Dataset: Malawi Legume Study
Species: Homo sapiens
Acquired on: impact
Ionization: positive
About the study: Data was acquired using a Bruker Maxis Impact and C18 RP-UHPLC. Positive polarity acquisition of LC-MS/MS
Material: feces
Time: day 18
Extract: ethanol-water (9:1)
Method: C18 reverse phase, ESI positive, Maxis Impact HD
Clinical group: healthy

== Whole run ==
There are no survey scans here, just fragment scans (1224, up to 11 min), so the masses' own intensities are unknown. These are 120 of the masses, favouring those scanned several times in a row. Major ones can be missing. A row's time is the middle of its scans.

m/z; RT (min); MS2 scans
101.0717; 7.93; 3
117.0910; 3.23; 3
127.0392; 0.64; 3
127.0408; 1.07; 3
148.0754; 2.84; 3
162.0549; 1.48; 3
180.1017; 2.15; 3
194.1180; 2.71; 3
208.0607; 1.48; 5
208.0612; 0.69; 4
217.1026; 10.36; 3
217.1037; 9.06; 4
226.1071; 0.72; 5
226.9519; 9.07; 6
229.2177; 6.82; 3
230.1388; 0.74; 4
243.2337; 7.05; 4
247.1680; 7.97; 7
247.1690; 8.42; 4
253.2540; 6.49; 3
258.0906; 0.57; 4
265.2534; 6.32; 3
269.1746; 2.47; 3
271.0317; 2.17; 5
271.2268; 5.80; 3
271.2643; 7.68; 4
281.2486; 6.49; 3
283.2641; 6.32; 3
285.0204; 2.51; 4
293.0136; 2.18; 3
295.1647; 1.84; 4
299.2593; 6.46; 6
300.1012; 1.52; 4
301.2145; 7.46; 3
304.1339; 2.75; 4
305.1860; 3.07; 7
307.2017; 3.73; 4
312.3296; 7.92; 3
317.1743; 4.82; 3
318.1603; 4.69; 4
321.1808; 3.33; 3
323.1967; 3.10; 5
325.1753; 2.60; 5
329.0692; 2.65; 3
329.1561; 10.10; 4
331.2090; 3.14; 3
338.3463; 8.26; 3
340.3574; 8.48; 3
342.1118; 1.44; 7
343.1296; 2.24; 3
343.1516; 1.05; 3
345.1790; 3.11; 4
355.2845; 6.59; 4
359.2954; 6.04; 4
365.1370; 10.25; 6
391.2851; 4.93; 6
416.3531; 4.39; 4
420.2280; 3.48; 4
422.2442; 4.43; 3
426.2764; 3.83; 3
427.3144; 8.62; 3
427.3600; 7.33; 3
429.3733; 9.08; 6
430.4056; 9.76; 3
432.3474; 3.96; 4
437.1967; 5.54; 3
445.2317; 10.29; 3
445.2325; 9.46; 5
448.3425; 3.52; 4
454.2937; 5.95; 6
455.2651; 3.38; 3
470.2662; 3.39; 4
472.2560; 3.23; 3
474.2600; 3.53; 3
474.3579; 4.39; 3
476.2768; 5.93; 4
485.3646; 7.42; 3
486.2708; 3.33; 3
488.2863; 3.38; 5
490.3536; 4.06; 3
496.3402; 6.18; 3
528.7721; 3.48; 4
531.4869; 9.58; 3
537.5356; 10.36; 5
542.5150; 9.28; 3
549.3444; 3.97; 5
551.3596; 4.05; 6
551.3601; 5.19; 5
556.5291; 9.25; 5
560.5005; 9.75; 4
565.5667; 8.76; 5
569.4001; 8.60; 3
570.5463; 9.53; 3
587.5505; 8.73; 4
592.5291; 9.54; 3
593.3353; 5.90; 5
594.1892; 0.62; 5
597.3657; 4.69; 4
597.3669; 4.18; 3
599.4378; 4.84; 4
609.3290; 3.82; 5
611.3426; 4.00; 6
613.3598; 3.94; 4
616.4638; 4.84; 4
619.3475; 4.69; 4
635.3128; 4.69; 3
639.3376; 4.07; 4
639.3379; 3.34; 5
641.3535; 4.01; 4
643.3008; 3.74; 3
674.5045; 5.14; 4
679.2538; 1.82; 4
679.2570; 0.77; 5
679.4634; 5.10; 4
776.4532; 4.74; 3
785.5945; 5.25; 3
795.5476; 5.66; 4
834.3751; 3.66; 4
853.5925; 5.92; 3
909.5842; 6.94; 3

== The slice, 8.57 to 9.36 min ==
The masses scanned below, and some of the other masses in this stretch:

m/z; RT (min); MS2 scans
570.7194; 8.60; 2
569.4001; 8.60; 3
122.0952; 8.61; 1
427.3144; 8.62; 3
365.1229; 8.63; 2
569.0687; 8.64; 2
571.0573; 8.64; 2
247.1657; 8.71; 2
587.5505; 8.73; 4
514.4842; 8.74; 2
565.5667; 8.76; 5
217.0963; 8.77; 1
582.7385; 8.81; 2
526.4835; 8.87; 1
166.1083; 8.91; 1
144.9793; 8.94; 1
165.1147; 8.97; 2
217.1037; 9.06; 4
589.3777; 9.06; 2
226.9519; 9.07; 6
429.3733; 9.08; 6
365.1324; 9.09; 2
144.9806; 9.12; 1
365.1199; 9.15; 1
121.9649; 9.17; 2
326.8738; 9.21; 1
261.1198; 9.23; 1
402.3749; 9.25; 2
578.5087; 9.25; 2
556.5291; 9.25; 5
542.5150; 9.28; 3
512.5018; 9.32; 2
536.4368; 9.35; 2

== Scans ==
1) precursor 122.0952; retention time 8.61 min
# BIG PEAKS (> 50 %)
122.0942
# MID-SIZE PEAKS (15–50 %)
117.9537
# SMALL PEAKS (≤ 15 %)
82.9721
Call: Ion formula probably C6H13NNa+. This ion alone may not settle the call.

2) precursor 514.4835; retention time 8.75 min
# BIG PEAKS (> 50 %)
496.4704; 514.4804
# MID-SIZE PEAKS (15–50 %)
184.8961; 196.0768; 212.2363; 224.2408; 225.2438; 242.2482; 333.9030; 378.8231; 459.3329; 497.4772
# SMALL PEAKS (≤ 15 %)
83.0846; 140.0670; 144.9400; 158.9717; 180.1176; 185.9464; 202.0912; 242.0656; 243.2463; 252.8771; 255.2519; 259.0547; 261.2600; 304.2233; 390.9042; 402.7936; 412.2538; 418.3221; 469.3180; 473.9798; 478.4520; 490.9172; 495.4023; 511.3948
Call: Ion formula probably C31H64NO4+.

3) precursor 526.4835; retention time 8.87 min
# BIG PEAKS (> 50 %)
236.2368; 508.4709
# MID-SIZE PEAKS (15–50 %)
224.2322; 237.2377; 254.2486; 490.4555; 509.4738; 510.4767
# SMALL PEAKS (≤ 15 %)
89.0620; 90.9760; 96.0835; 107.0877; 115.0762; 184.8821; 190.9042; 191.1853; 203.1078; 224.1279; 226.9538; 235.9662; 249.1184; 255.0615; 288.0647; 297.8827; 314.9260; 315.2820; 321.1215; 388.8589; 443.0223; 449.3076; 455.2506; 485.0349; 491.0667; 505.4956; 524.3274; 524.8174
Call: The ion is C32H64NO4+. A better scan would help confirm this.
Peak assignments: 508.4709 C32H62NO3+ (H2O lost); 254.2486 C16H32NO+; 236.2368 C16H30N+; 115.0762 C6H11O2+

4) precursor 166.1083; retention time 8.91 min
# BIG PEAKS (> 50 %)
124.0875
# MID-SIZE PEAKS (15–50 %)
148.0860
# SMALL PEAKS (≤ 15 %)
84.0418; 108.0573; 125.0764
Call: No confident match or formula.

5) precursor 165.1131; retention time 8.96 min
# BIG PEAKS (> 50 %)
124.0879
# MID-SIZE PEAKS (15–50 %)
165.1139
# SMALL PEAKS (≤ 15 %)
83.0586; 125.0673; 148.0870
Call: The ion is C8H13N4+.
Peak assignments: 165.1139 C8H13N4+ precursor; 148.0870 C8H10N3+ (NH3 lost); 124.0879 C6H10N3+ (C2H3N lost)

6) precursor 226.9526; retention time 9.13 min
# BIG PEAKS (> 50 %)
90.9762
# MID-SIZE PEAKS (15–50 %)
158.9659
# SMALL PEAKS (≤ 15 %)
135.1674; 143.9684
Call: Likely salt cluster ion.

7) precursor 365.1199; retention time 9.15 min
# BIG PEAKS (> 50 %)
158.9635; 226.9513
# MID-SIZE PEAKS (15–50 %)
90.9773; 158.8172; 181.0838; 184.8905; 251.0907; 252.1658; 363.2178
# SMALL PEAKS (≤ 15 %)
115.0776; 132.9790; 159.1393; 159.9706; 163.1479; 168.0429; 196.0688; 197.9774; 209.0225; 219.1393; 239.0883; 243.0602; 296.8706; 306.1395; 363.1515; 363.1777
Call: Fragments with one fitting formula: 163.1479 C12H19+, 159.1393 C9H19O2+.

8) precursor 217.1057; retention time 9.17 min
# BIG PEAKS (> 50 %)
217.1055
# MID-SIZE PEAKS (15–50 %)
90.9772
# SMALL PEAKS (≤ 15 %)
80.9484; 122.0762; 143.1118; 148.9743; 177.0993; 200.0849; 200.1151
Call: Likely inorganic or metal-containing ion. A better scan would help confirm this.

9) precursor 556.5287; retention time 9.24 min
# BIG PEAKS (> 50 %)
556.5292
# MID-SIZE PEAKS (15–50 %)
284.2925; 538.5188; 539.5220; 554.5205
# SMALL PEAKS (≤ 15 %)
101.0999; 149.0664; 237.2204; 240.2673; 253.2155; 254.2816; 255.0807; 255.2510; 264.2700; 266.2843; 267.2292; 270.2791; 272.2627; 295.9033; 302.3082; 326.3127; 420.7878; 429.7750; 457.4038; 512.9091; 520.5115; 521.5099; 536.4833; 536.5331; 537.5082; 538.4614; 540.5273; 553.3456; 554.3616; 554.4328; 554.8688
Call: Tentatively the lipid Cer 34:0;O3 (C34H69NO4, [M+H]+).

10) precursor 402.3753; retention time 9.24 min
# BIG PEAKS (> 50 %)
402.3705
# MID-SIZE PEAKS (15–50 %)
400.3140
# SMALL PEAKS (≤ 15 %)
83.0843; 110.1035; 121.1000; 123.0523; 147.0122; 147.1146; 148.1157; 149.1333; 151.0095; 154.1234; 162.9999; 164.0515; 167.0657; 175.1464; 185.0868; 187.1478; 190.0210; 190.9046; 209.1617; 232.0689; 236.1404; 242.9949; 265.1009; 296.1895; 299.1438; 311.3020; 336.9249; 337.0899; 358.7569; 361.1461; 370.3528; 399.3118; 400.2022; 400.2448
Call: Ion formula probably C27H48NO+. A better scan would help confirm this.

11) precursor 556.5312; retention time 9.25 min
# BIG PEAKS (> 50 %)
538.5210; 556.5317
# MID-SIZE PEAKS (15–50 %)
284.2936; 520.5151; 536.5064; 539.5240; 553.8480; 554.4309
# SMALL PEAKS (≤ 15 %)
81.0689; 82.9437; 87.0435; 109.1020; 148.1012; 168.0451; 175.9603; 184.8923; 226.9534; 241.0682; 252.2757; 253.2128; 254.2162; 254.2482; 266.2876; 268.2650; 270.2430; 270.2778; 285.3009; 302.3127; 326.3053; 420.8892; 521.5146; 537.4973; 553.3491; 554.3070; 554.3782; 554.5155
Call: C34H70NO4+; most likely C34H69NO4 as [M+H]+. No structure assigned.

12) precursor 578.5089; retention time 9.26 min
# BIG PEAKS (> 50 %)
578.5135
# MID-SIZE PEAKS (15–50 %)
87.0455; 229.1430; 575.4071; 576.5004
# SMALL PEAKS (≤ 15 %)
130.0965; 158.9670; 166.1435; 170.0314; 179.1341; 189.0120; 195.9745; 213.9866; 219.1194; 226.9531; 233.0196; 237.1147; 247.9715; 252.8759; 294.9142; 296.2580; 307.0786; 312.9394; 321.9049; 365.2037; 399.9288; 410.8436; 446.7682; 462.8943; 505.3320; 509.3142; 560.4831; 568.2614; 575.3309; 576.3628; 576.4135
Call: Elutes with scan 9, and the two masses fit one molecule, C34H69NO4, as [M+H]+ there and [M+Na]+ here. The ion is then C34H69NNaO4+.

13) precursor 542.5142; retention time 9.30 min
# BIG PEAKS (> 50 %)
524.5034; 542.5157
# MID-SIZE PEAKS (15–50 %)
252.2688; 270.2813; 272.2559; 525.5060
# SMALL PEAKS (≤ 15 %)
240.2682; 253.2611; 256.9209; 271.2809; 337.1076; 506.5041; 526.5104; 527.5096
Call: C33H68NO4+; most likely C33H67NO4 as [M+H]+. No structure assigned. A better scan would help confirm this.
Peak assignments: 542.5157 C33H68NO4+ precursor; 524.5034 C33H66NO3+ (H2O lost); 270.2813 C17H36NO+; 252.2688 C17H34N+; 240.2682 C16H34N+

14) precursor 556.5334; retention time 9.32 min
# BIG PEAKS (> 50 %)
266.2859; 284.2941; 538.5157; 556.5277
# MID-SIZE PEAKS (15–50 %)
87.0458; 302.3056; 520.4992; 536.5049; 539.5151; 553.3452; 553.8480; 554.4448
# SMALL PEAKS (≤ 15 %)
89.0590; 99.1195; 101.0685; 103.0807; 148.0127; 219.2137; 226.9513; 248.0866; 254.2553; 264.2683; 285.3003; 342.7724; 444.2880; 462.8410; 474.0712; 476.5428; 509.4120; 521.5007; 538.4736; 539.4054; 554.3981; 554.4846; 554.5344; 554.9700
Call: Tentatively the lipid Cer 34:0;O3 (C34H69NO4, [M+H]+).

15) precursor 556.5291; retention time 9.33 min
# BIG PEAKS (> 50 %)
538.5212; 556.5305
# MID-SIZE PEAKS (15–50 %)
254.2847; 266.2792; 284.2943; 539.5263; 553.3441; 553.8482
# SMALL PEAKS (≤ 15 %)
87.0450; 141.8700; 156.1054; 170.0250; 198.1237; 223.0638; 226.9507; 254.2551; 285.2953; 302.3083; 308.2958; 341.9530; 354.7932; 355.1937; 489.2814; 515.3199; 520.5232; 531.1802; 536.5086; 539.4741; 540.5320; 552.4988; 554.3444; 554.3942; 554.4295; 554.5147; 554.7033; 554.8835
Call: Likely the lipid Cer 34:0;O3 (C34H69NO4, [M+H]+).

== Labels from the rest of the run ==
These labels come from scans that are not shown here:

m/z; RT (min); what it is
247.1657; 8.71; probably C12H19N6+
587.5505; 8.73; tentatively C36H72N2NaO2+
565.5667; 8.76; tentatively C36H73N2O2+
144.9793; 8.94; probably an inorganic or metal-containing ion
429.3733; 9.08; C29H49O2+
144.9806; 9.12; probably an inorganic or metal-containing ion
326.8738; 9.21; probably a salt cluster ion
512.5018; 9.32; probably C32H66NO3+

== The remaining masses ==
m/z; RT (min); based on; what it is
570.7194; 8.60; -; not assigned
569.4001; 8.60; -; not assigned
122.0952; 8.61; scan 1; tentatively C6H13NNa+
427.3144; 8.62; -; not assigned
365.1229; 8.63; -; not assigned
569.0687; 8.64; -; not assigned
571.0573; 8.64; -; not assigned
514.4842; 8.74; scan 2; tentatively C31H64NO4+
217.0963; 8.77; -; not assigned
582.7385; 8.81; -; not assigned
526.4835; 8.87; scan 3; probably C32H64NO4+
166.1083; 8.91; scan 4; not assigned
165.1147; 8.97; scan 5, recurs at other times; C8H13N4+ (perhaps background, or a peak's tail)
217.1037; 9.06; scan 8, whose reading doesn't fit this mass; not assigned
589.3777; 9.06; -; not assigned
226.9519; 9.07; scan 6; probably a salt cluster ion
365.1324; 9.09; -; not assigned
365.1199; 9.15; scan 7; not assigned
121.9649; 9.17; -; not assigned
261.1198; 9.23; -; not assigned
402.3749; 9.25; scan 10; tentatively C27H48NO+
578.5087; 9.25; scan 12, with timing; probably [M+Na]+ of the molecule that gives 556.5291 (likely Cer 34:0;O3)
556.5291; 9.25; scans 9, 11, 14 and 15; likely Cer 34:0;O3, C34H69NO4 [M+H]+
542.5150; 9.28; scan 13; probably C33H67NO4 [M+H]+
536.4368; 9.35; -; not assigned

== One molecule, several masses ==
- At 9.25 min, 2 masses probably come from one molecule, likely Cer 34:0;O3 (C34H69NO4): 556.5291 [M+H]+ and 578.5087 [M+Na]+.